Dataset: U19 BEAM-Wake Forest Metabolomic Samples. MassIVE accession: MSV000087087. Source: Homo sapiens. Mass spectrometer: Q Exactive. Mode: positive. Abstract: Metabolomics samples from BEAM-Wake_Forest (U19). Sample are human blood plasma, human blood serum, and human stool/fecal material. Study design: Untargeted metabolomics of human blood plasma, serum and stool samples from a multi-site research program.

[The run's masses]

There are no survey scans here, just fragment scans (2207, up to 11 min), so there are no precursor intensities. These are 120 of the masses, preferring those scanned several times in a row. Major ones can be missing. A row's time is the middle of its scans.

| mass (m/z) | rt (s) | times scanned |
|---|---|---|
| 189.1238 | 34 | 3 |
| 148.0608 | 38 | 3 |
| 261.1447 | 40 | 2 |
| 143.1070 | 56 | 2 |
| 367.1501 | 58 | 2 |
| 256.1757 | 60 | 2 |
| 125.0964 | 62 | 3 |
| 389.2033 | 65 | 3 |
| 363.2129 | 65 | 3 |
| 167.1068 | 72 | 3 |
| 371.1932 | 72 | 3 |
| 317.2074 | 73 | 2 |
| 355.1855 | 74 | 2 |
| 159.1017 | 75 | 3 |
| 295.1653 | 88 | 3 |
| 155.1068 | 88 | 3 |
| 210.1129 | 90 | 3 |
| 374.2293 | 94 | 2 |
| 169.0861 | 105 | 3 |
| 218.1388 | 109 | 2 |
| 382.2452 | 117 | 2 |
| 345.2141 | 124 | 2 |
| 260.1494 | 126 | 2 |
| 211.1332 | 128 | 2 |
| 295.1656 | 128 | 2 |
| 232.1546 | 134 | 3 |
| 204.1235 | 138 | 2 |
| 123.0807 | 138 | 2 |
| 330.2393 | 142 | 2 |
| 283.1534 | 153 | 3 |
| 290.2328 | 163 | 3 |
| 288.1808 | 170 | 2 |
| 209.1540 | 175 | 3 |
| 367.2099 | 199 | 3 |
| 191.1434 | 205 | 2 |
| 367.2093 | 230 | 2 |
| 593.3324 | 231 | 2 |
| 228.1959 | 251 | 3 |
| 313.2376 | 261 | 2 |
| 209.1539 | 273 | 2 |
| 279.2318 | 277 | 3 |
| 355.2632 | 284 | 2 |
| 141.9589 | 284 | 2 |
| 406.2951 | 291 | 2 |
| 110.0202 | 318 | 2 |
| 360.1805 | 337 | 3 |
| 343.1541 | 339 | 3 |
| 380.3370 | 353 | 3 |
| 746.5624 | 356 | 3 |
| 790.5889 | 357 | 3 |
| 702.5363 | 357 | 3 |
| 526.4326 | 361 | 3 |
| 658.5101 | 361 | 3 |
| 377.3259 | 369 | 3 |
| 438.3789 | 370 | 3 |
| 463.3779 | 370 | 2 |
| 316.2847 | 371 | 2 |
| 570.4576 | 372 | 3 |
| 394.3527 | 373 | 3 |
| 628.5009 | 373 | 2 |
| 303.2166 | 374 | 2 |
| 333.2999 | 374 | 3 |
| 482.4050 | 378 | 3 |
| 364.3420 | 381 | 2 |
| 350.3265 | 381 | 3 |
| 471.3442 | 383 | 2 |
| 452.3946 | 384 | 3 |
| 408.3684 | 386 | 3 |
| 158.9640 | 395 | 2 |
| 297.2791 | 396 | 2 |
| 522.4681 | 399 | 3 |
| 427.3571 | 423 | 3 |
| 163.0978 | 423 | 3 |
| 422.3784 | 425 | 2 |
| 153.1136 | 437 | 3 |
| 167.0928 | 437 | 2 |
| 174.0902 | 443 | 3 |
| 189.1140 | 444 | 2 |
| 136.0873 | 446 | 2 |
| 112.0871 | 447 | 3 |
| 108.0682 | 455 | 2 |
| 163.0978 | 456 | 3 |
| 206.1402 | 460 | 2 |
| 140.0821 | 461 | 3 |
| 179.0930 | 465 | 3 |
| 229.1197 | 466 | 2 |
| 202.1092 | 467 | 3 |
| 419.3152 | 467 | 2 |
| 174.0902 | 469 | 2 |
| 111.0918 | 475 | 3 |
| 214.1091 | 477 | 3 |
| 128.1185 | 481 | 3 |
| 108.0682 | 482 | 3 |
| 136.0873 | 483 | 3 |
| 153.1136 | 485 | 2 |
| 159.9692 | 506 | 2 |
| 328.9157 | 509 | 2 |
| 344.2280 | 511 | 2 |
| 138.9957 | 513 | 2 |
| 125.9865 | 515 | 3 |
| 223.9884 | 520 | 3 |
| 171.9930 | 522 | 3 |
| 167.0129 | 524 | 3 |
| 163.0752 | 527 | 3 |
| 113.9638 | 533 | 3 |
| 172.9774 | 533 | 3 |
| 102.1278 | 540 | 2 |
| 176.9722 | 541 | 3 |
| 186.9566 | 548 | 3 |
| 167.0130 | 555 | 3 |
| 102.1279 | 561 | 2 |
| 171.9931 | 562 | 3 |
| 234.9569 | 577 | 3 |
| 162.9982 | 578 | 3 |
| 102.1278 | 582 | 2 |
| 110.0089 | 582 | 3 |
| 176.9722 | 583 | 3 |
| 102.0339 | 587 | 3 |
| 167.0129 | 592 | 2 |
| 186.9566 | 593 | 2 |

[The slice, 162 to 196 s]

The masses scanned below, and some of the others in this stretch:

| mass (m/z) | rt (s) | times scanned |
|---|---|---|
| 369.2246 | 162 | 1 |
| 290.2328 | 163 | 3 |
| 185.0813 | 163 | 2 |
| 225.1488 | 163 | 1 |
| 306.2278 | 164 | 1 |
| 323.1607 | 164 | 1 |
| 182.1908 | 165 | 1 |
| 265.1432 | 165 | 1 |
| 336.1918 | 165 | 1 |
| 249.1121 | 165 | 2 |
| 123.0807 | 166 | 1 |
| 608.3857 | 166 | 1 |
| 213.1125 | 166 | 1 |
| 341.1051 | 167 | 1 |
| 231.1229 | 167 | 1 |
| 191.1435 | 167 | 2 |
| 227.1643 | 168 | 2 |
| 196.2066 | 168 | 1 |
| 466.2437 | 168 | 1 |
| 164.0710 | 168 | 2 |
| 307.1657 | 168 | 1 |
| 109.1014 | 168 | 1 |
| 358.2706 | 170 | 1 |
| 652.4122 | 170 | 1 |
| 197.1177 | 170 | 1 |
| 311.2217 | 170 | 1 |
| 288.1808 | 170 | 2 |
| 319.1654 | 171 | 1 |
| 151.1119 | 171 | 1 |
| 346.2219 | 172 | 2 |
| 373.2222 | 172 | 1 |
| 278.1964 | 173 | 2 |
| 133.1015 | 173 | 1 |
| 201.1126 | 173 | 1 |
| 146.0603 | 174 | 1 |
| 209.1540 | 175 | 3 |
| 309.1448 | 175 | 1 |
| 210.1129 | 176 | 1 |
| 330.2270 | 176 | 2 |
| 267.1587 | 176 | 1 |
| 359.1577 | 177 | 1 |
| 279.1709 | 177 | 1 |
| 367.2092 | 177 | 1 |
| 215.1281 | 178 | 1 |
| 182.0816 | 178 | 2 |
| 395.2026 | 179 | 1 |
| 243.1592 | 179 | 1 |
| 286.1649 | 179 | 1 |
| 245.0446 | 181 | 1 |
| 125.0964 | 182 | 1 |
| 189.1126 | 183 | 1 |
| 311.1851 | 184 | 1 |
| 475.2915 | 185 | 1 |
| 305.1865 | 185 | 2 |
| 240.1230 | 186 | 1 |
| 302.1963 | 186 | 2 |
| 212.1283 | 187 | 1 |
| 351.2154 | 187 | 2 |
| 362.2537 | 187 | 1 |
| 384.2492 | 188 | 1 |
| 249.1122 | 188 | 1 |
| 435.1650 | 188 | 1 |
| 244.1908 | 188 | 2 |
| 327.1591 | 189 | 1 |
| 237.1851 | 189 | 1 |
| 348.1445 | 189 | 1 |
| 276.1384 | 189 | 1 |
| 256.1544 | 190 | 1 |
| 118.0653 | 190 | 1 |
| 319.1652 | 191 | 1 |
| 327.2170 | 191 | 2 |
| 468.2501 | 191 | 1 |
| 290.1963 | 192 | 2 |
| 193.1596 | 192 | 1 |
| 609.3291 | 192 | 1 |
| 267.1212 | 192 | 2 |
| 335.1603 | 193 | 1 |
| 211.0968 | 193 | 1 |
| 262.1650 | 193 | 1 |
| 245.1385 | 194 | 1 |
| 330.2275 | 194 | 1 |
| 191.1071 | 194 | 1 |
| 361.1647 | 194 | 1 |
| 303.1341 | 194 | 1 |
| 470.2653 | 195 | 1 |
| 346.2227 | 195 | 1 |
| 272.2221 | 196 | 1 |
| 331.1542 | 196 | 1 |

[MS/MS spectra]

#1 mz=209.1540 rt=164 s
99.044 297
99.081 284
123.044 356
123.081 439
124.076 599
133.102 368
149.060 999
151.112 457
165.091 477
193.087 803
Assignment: Best ion formula, uncertain: C13H21O2+.
Chance of each structure for C13H20O2 [M+H]+: CC(=O)C=CC12OC1(C)CCCC2(C)C: 0.33 | CC1CC=C2C(C)(C)CC(=O)CC2(C)O1: 0.05 | none of these: 0.62
Assigned peaks: 165.091 = C10H13O2+ (C3H8 lost) | 151.112 = C10H15O+ (C3H6O lost) | 133.102 = C10H13+ (C3H8O2 lost) | 123.081 = C8H11O+ (C5H10O lost) | 123.044 = C7H7O2+ (C6H14 lost) | 99.081 = C6H11O+ (C7H10O lost) | 99.044 = C5H7O2+ (C8H14 lost)

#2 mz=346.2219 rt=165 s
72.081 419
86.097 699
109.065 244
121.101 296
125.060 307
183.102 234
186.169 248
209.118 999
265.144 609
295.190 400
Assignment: Best ion formula, uncertain: C17H32NO6+.
Assigned peaks: 265.144 = C15H21O4+ | 183.102 = C10H15O3+ (C7H17NO3 lost) | 125.060 = C7H9O2+ | 121.101 = C9H13+ | 109.065 = C7H9O+

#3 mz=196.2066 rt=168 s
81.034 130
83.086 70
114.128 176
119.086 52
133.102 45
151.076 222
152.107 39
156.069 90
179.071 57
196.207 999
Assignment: Best ion formula, uncertain: C13H26N+.

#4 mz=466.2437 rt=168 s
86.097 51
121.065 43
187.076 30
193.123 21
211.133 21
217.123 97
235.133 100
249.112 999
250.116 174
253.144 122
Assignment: C24H36NO8+; most likely C24H32O8 as [M+NH4]+. No structure assigned.
Assigned peaks: 253.144 = C14H21O4+ | 249.112 = C14H17O4+ | 235.133 = C14H19O3+ | 217.123 = C14H17O2+ | 121.065 = C8H9O+

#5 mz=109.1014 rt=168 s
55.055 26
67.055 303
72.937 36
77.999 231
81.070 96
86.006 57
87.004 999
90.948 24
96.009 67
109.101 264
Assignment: The ion is C8H13+. A better scan would help confirm this. Much of the strong signal is not assigned to this ion.

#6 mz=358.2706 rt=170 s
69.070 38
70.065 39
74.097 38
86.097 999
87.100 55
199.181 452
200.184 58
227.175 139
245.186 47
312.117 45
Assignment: C18H36N3O4+; most likely C18H35N3O4 as [M+H]+. No structure assigned.
Chance of each structure for C18H35N3O4 [M+H]+: Leu-leu-leu, CC(C)CC(N)C(=O)NC(CC(C)C)C(=O)NC(CC(C)C)C(=O)O: 0.15 | Ile-Ile-Ile, CCC(C)C(N)C(=O)NC(C(=O)NC(C(=O)O)C(C)CC)C(C)CC: 0.04 | none of these: 0.81
Assigned peaks: 245.186 = C12H25N2O3+ (C6H11NO lost) | 227.175 = C12H23N2O2+ (C6H13NO2 lost) | 199.181 = C11H23N2O+ (C7H13NO3 lost) | 86.097 = C5H12N+

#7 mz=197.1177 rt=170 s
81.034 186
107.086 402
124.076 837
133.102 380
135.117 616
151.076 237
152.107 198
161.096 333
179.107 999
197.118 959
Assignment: [M+H]+ of C11H16O3; probably Loliolide, CC1(C)CC(O)CC2(C)OC(=O)C=C12 or a near isomer.
Chance of each structure for C11H16O3 [M+H]+: Loliolide, CC1(C)CC(O)CC2(C)OC(=O)C=C12: 0.48 | CCC=CC1=C(CC(C)O)C(=O)OC1 (in silico): 0.05 | CC(C)(O)C1C2CC3OC(=O)C1C3C2: 0.04 | none of these: 0.43
Assigned peaks: 197.118 = C11H17O3+ (precursor) | 179.107 = C11H15O2+ (H2O lost) | 161.096 = C11H13O+ (2 H2O lost) | 151.076 = C9H11O2+ (C2H6O lost) | 135.117 = C10H15+ (CH2O3 lost) | 133.102 = C10H13+ (CH2O2 + H2O lost) | 107.086 = C8H11+ (C3H6O3 lost) | 81.034 = C5H5O+ (C6H12O2 lost)

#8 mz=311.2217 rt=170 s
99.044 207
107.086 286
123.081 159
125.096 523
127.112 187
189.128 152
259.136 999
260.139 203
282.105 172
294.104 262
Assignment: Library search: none. No confident formula. By mass alone: 127.112 C8H15O+, 125.096 C8H13O+, 123.081 C8H11O+, 107.086 C8H11+, 99.044 C5H7O2+.

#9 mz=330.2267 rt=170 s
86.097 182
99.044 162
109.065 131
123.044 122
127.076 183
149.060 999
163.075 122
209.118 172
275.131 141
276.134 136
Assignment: Best ion formula, uncertain: C17H32NO5+. A better scan would help confirm this.
Chance of each structure for C17H28O5 [M+NH4]+: Arteether, CCOC1OC2OC3(C)CCC4C(C)CCC(C1C)C24OO3: 0.15 | none of these: 0.85
Assigned peaks: 163.075 = C10H11O2+ | 149.060 = C9H9O2+ | 127.076 = C7H11O2+ | 123.044 = C7H7O2+ | 109.065 = C7H9O+ | 99.044 = C5H7O2+

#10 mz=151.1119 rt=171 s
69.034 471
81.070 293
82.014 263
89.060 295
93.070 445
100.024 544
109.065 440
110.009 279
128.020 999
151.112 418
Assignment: The ion is C10H15O+.
Assigned peaks: 151.112 = C10H15O+ (precursor) | 109.065 = C7H9O+ (C3H6 lost) | 93.070 = C7H9+ (C3H6O lost) | 81.070 = C6H9+ (C4H6O lost) | 69.034 = C4H5O+ (C6H10 lost)

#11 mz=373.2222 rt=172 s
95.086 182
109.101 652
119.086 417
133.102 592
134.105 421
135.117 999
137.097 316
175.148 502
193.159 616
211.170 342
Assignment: C19H32O7, [M+H]+, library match (level 2). SMILES CC1=C(CCC(C)OC2OC(CO)C(O)C(O)C2O)C(C)(C)CC(=O)C1 The isomer 2-Cyclohexen-1-one, 3-[3-(beta-D-glucopyranosyloxy)butyl]-2,4,4-trimethyl- (CC(CC=C1C(C)C(=O)CCC1(C)C)OC1OC(CO)C(O)C(O)C1O) fits about as well.
Assigned peaks: 211.170 = C13H23O2+ (C6H10O5 lost) | 193.159 = C13H21O+ (C6H12O6 lost) | 175.148 = C13H19+ (C6H14O7 lost) | 137.097 = C9H13O+ | 135.117 = C10H15+ | 133.102 = C10H13+ | 119.086 = C9H11+ | 109.101 = C8H13+ | 95.086 = C7H11+

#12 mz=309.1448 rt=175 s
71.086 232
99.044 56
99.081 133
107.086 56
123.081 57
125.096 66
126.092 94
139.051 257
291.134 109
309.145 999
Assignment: Best ion formula, uncertain: C15H21N2O5+.
Assigned peaks: 309.145 = C15H21N2O5+ (precursor) | 291.134 = C15H19N2O4+ (H2O lost) | 139.051 = C6H7N2O2+ (C9H14O3 lost) | 126.092 = C7H12NO+ (C8H9NO4 lost) | 125.096 = C8H13O+ (C7H8N2O4 lost) | 123.081 = C8H11O+ (C7H10N2O4 lost) | 107.086 = C8H11+ | 99.081 = C6H11O+ | 99.044 = C5H7O2+ | 71.086 = C5H11+

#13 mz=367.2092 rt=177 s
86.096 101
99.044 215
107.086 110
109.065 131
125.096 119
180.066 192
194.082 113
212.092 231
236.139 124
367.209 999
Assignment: Best formula C16H26N6O4 as [M+H]+; not identified further.
Assigned peaks: 367.209 = C16H27N6O4+ (precursor) | 236.139 = C12H18N3O2+ (C4H9N3O2 lost) | 212.092 = C10H14NO4+ (C6H13N5 lost) | 194.082 = C10H12NO3+ (C6H15N5O lost) | 180.066 = C9H10NO3+ (C7H17N5O lost) | 125.096 = C8H13O+ | 109.065 = C7H9O+ | 107.086 = C8H11+ | 99.044 = C5H7O2+ | 86.096 = C5H12N+

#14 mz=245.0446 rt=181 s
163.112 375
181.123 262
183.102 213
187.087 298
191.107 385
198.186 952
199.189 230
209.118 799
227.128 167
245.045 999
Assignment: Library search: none. No confident formula.

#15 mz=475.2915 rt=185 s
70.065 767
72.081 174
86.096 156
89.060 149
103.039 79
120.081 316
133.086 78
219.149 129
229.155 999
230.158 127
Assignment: C25H39N4O5+; most likely C25H38N4O5 as [M+H]+. No structure assigned.
Chance of each structure for C25H38N4O5 [M+H]+: CCC(C)C(NC(=O)C1CCCN1C(=O)C(Cc1ccccc1)NC(=O)C(N)C(C)C)C(=O)O (in silico): 0.08 | CC(C)CC(NC(=O)C1CCCN1C(=O)C(Cc1ccccc1)NC(=O)C(N)C(C)C)C(=O)O (in silico): 0.07 | none of these: 0.85
Assigned peaks: 229.155 = C11H21N2O3+ | 219.149 = C13H19N2O+ | 120.081 = C8H10N+ | 103.039 = C4H7O3+ | 86.096 = C5H12N+ | 72.081 = C4H10N+ | 70.065 = C4H8N+

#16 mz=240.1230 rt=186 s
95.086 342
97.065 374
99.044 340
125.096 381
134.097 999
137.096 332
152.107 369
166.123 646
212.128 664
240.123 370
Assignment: C12H18NO4+; most likely C12H17NO4 as [M+H]+. No structure assigned.
Assigned peaks: 240.123 = C12H18NO4+ (precursor) | 212.128 = C11H18NO3+ (CO lost) | 166.123 = C10H16NO+ (C2H2O3 lost) | 152.107 = C9H14NO+ (C3H4O3 lost) | 137.096 = C9H13O+ (C3H5NO3 lost) | 134.097 = C9H12N+ (C3H6O4 lost) | 125.096 = C8H13O+ (C4H5NO3 lost) | 99.044 = C5H7O2+ (C7H11NO2 lost) | 97.065 = C6H9O+ (C6H9NO3 lost) | 95.086 = C7H11+ (C5H7NO4 lost)

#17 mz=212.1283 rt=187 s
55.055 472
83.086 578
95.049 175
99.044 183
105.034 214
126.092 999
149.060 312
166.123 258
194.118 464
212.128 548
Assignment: The ion is C11H18NO3+.
Assigned peaks: 212.128 = C11H18NO3+ (precursor) | 194.118 = C11H16NO2+ (H2O lost) | 166.123 = C10H16NO+ (CH2O2 lost) | 149.060 = C9H9O2+ | 126.092 = C7H12NO+ (C4H6O2 lost) | 105.034 = C7H5O+ | 99.044 = C5H7O2+ (C6H11NO lost) | 95.049 = C6H7O+ (C5H11NO2 lost) | 83.086 = C6H11+ (C5H7NO3 lost) | 55.055 = C4H7+ (C7H11NO3 lost)

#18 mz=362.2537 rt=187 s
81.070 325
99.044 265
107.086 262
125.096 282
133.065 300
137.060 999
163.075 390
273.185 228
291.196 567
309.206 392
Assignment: The ion is C18H36NO6+.
Assigned peaks: 309.206 = C18H29O4+ (2 H2O + NH3 lost) | 291.196 = C18H27O3+ | 273.185 = C18H25O2+ | 163.075 = C10H11O2+ | 137.060 = C8H9O2+ | 133.065 = C9H9O+ | 125.096 = C8H13O+ | 107.086 = C8H11+ | 99.044 = C5H7O2+ | 81.070 = C6H9+

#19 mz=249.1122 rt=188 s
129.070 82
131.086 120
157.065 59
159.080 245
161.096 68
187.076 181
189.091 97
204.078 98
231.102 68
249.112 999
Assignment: The ion is C14H17O4+.
Assigned peaks: 249.112 = C14H17O4+ (precursor) | 231.102 = C14H15O3+ (H2O lost) | 204.078 = C12H12O3+• | 189.091 = C12H13O2+ (C2H4O2 lost) | 187.076 = C12H11O2+ (C2H6O2 lost) | 161.096 = C11H13O+ (C3H4O3 lost) | 159.080 = C11H11O+ (C3H6O3 lost) | 157.065 = C11H9O+ (C3H8O3 lost) | 131.086 = C10H11+ (C4H6O4 lost) | 129.070 = C10H9+ (C4H8O4 lost)

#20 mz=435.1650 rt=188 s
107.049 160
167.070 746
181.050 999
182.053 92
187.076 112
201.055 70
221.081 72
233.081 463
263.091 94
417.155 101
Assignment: C22H27O9+; most likely C22H26O9 as [M+H]+. No structure assigned. Class: Furanoid lignans.
Chance of each structure for C22H26O9 [M+H]+: Ciwujiatone, COc1cc(C(=O)C2COC(c3cc(OC)c(O)c(OC)c3)C2CO)cc(OC)c1O: 0.45 | COc1cc(C2OCC3C2COC3(O)c2cc(OC)c(O)c(OC)c2)cc(OC)c1O (in silico): 0.03 | none of these: 0.52
Assigned peaks: 417.155 = C22H25O8+ (H2O lost) | 263.091 = C14H15O5+ (C8H12O4 lost) | 233.081 = C13H13O4+ | 221.081 = C12H13O4+ | 201.055 = C12H9O3+ | 187.076 = C12H11O2+ | 181.050 = C9H9O4+ | 167.070 = C9H11O3+ | 107.049 = C7H7O+

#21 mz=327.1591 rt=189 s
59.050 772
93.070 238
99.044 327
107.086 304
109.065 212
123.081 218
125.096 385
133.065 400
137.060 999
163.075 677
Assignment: The ion is C20H23O4+.
Assigned peaks: 163.075 = C10H11O2+ (C10H12O2 lost) | 137.060 = C8H9O2+ (C12H14O2 lost) | 133.065 = C9H9O+ (C11H14O3 lost) | 125.096 = C8H13O+ | 123.081 = C8H11O+ | 109.065 = C7H9O+ | 107.086 = C8H11+ | 99.044 = C5H7O2+ | 93.070 = C7H9+ | 59.050 = C3H7O+

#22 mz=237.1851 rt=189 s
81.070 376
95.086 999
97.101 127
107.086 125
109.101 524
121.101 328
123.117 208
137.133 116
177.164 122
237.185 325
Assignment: C15H25O2+; most likely C15H24O2 as [M+H]+. No structure assigned.
Assigned peaks: 237.185 = C15H25O2+ (precursor) | 177.164 = C13H21+ (C2H4O2 lost) | 137.133 = C10H17+ (C5H8O2 lost) | 123.117 = C9H15+ (C6H10O2 lost) | 121.101 = C9H13+ (C6H12O2 lost) | 109.101 = C8H13+ (C7H12O2 lost) | 107.086 = C8H11+ (C7H14O2 lost) | 97.101 = C7H13+ (C8H12O2 lost) | 95.086 = C7H11+ (C8H14O2 lost) | 81.070 = C6H9+ (C9H16O2 lost)

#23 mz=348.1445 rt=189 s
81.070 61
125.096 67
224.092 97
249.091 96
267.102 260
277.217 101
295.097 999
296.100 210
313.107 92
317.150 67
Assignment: C18H22NO6+; most likely C18H18O6 as [M+NH4]+. No structure assigned.
Chance of each structure for C18H18O6 [M+NH4]+: O=C(O)CCc1ccc(O)c(-c2cc(CCC(=O)O)ccc2O)c1: 0.20 | 2,2-bis(3-hydroxyphenyl)hexanedioic acid, O=C(O)CCCC(C(=O)O)(c1cccc(O)c1)c1cccc(O)c1: 0.05 | none of these: 0.75
Assigned peaks: 313.107 = C18H17O5+ (H2O + NH3 lost) | 295.097 = C18H15O4+ (2 H2O + NH3 lost) | 267.102 = C17H15O3+ | 249.091 = C17H13O2+ | 224.092 = C11H14NO4+ (C7H8O2 lost) | 125.096 = C8H13O+ | 81.070 = C6H9+

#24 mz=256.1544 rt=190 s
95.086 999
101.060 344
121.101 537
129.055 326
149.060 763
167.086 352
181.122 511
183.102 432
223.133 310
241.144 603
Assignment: The ion is C13H22NO4+.
Assigned peaks: 183.102 = C10H15O3+ (C3H7NO lost) | 181.122 = C11H17O2+ (C2H5NO2 lost) | 167.086 = C13H11+ | 129.055 = C6H9O3+ (C7H13NO lost) | 121.101 = C9H13+ (C4H9NO4 lost) | 101.060 = C5H9O2+ (C8H13NO2 lost) | 95.086 = C7H11+ (C6H11NO4 lost)

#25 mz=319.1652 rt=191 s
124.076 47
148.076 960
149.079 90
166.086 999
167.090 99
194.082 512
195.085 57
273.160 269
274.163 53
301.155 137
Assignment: C17H23N2O4+; most likely C17H22N2O4 as [M+H]+. No structure assigned.
Assigned peaks: 301.155 = C17H21N2O3+ (H2O lost) | 273.160 = C16H21N2O2+ (CH2O2 lost) | 194.082 = C10H12NO3+ (C7H11NO lost) | 166.086 = C9H12NO2+ (C8H11NO2 lost) | 148.076 = C9H10NO+ (C8H13NO3 lost) | 124.076 = C7H10NO+ (C10H13NO3 lost)

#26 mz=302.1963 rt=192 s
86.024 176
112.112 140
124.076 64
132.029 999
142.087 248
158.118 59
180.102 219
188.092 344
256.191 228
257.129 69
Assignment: C15H28NO5+; most likely C15H27NO5 as [M+H]+. No structure assigned. Class: Carboxylic acids and derivatives.
Assigned peaks: 256.191 = C14H26NO3+ (CH2O2 lost) | 188.092 = C8H14NO4+ (C7H14O lost) | 158.118 = C8H16NO2+ (C7H12O3 lost) | 142.087 = C7H12NO2+ (C8H16O3 lost) | 132.029 = C4H6NO4+ (C11H22O lost) | 124.076 = C7H10NO+ (C8H18O4 lost) | 112.112 = C7H14N+ (C8H14O5 lost) | 86.024 = C3H4NO2+

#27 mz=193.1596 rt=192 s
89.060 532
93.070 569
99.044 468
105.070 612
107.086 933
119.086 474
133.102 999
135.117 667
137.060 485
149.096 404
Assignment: The ion is C13H21O+.
Assigned peaks: 149.096 = C10H13O+ (C3H8 lost) | 135.117 = C10H15+ (C3H6O lost) | 133.102 = C10H13+ (C3H8O lost) | 119.086 = C9H11+ (C4H10O lost) | 107.086 = C8H11+ (C5H10O lost) | 105.070 = C8H9+ (C5H12O lost) | 93.070 = C7H9+ (C6H12O lost)

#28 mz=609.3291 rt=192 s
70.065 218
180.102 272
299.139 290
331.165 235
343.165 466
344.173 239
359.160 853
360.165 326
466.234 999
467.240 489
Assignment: C33H45N4O7+; most likely C33H44N4O7 as [M+H]+. No structure assigned. Class: Tetrapyrroles and derivatives.
Assigned peaks: 466.234 = C26H32N3O5+ (C7H13NO2 lost) | 359.160 = C19H23N2O5+ | 344.173 = C19H24N2O4+• | 343.165 = C19H23N2O4+ | 331.165 = C18H23N2O4+ | 299.139 = C17H19N2O3+ | 180.102 = C10H14NO2+ | 70.065 = C4H8N+

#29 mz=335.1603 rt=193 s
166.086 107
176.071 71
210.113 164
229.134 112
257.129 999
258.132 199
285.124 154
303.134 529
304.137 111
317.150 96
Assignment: C17H23N2O5+; most likely C17H22N2O5 as [M+H]+. No structure assigned.
Assigned peaks: 317.150 = C17H21N2O4+ (H2O lost) | 303.134 = C16H19N2O4+ (CH4O lost) | 285.124 = C16H17N2O3+ | 257.129 = C15H17N2O2+ (C2H6O3 lost) | 229.134 = C14H17N2O+ (C3H6O4 lost) | 210.113 = C11H16NO3+ (C6H7NO2 lost) | 176.071 = C10H10NO2+ (C7H13NO3 lost) | 166.086 = C9H12NO2+ (C8H11NO3 lost)

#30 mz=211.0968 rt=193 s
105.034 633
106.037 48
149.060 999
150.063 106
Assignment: C11H15O4+; most likely C11H14O4 as [M+H]+. No structure assigned. Class: Benzene and substituted derivatives.
Chance of each structure for C11H14O4 [M+H]+: 2-(2-Hydroxyethoxy)ethyl benzoate, O=C(OCCOCCO)c1ccccc1: 0.60 | none of these: 0.40
Assigned peaks: 149.060 = C9H9O2+ (C2H6O2 lost) | 105.034 = C7H5O+ (C4H10O3 lost)

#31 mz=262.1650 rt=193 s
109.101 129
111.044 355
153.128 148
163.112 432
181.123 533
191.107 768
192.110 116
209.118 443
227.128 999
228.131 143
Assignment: C12H24NO5+; most likely C12H20O5 as [M+NH4]+. No structure assigned.
Assigned peaks: 227.128 = C12H19O4+ (H2O + NH3 lost) | 209.118 = C12H17O3+ (2 H2O + NH3 lost) | 191.107 = C12H15O2+ | 181.123 = C11H17O2+ | 163.112 = C11H15O+ | 153.128 = C10H17O+ (C2H7NO4 lost) | 111.044 = C6H7O2+ | 109.101 = C8H13+ (C4H11NO5 lost)

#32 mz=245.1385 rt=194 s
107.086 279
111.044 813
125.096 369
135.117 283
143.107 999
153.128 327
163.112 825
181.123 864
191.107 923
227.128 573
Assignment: Appears at about the same time as scan 31, and the two masses fit one molecule, C12H20O5, as [M+NH4]+ there and [M+H]+ here. The ion is then C12H21O5+.
Assigned peaks: 227.128 = C12H19O4+ (H2O lost) | 191.107 = C12H15O2+ (3 H2O lost) | 181.123 = C11H17O2+ (CH2O2 + H2O lost) | 163.112 = C11H15O+ | 153.128 = C10H17O+ (C2H4O4 lost) | 143.107 = C8H15O2+ (C4H6O3 lost) | 135.117 = C10H15+ (C2H6O5 lost) | 125.096 = C8H13O+ (C4H8O4 lost) | 111.044 = C6H7O2+ (C6H14O3 lost) | 107.086 = C8H11+ (C4H10O5 lost)

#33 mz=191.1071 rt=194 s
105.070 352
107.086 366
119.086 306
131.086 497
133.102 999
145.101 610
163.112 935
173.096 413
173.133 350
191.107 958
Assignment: The ion is C12H15O2+. Possibly formed in the source.
Assigned peaks: 191.107 = C12H15O2+ (precursor) | 173.096 = C12H13O+ (H2O lost) | 163.112 = C11H15O+ (CO lost) | 145.101 = C11H13+ (CH2O2 lost) | 133.102 = C10H13+ (C2H2O2 lost) | 131.086 = C10H11+ (C2H4O2 lost) | 119.086 = C9H11+ (C3H4O2 lost) | 107.086 = C8H11+ (C4H4O2 lost) | 105.070 = C8H9+ (C4H6O2 lost)

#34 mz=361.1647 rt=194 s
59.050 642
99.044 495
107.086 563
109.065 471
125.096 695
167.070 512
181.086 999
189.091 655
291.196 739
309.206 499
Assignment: The ion is C20H25O6+.
Assigned peaks: 189.091 = C12H13O2+ (C8H12O4 lost) | 181.086 = C10H13O3+ (C10H12O3 lost) | 167.070 = C9H11O3+ (C11H14O3 lost) | 125.096 = C8H13O+ | 109.065 = C7H9O+ | 107.086 = C8H11+ | 99.044 = C5H7O2+ | 59.050 = C3H7O+

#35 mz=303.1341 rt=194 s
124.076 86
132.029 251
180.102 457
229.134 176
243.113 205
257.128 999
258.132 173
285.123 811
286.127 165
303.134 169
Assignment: The ion is C16H19N2O4+.
Assigned peaks: 303.134 = C16H19N2O4+ (precursor) | 285.123 = C16H17N2O3+ (H2O lost) | 257.128 = C15H17N2O2+ (CH2O2 lost) | 243.113 = C14H15N2O2+ (C2H4O2 lost) | 229.134 = C14H17N2O+ (C2H2O3 lost) | 180.102 = C10H14NO2+ (C6H5NO2 lost) | 132.029 = C4H6NO4+ (C12H13N lost) | 124.076 = C7H10NO+ (C9H9NO3 lost)

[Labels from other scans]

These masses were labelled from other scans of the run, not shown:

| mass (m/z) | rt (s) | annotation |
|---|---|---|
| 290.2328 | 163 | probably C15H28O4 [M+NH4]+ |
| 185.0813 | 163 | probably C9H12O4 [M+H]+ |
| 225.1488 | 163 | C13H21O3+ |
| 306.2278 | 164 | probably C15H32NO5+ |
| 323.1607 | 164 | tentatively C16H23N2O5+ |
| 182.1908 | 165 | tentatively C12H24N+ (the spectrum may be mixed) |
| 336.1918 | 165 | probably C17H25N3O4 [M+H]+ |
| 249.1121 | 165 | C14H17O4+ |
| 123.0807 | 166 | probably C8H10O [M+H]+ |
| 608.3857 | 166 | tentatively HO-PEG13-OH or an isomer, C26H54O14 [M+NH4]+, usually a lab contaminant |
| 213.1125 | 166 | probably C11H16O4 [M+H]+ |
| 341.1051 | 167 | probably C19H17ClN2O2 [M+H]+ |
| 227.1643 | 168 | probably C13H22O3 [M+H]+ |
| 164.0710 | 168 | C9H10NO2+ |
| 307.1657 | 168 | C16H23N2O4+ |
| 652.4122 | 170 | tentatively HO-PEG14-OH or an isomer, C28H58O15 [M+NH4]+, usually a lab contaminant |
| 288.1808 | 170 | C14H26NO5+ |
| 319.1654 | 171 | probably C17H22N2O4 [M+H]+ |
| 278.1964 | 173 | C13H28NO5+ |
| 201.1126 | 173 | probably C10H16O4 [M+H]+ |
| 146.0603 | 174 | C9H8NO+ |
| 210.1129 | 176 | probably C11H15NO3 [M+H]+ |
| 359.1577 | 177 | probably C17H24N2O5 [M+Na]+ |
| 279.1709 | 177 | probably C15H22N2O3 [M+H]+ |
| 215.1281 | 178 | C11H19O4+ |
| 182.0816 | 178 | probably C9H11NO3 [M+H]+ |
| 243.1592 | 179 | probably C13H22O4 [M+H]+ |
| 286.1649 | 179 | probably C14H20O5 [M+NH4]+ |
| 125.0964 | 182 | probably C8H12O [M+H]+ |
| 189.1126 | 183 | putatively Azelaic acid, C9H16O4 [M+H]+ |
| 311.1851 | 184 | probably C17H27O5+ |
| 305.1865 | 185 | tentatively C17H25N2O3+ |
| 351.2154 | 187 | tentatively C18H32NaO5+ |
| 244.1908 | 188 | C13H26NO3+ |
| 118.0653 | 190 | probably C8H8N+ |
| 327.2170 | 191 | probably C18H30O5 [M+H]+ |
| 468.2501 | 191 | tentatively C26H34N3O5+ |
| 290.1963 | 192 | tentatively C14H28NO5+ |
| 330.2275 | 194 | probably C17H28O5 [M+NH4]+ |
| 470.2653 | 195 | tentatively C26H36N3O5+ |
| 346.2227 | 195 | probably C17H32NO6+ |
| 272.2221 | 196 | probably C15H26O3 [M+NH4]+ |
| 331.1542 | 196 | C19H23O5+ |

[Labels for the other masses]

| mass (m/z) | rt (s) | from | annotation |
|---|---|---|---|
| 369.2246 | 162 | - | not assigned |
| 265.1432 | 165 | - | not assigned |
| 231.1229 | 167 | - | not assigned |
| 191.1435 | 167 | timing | probably [M+H-2H2O]+ of the molecule that gives 227.1643 (C13H22O3) |
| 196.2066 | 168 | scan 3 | tentatively C13H26N+ |
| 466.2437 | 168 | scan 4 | probably C24H32O8 [M+NH4]+ |
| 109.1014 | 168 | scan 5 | probably C8H13+ (the spectrum may be mixed) |
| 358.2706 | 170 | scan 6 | probably C18H35N3O4 [M+H]+ |
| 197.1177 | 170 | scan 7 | likely Loliolide or an isomer, C11H16O3 [M+H]+ |
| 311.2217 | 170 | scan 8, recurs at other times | not assigned (perhaps background, or a peak's tail) |
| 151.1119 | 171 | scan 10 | C10H15O+ |
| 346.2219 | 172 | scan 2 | tentatively C17H32NO6+ |
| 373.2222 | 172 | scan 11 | putatively CC1=C(CCC(C)OC2OC(CO)C(O)C(O)C2O)C(C)(C)CC(=O)C1 or an isomer, C19H32O7 [M+H]+ |
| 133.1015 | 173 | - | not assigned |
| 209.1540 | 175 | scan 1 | tentatively C13H21O2+ |
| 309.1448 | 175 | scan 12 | tentatively C15H21N2O5+ |
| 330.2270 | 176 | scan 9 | tentatively C17H32NO5+ |
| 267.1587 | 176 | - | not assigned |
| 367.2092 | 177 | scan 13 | probably C16H26N6O4 [M+H]+ |
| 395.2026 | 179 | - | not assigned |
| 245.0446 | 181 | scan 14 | not assigned |
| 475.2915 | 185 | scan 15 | probably C25H38N4O5 [M+H]+ |
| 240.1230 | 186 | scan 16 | probably C12H17NO4 [M+H]+ |
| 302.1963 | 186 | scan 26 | probably C15H27NO5 [M+H]+ |
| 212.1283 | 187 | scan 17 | C11H18NO3+ |
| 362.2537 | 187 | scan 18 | C18H36NO6+ |
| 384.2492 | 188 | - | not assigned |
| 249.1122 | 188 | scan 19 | C14H17O4+ |
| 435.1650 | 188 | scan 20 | probably C22H26O9 [M+H]+ |
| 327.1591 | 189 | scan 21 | C20H23O4+ |
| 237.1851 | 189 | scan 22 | probably C15H24O2 [M+H]+ |
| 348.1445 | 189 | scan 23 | probably C18H18O6 [M+NH4]+ |
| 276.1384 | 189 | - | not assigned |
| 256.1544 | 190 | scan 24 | C13H22NO4+ |
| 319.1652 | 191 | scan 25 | probably C17H22N2O4 [M+H]+ |
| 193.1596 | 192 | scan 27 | C13H21O+ |
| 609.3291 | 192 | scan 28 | probably C33H44N4O7 [M+H]+ |
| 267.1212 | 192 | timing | probably [M+Na]+ of the molecule that gives 245.1385 (C12H20O5) |
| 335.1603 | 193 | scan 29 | probably C17H22N2O5 [M+H]+ |
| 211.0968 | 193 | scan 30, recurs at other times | probably C11H14O4 [M+H]+ (perhaps background, or a peak's tail) |
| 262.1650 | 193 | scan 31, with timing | probably [M+NH4]+ of the molecule that gives 245.1385 (C12H20O5) |
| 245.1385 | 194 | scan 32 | probably C12H20O5 [M+H]+ |
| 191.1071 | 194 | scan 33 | C12H15O2+ |
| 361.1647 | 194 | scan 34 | C20H25O6+ |
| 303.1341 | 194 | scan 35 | C16H19N2O4+ |

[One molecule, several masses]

- At 168 s, 2 masses probably come from one molecule, C13H22O3: 227.1643 [M+H]+ and 191.1435 [M+H-2H2O]+.
- At 194 s, 3 masses probably come from one molecule, C12H20O5: 245.1385 [M+H]+, 267.1212 [M+Na]+ and 262.1650 [M+NH4]+.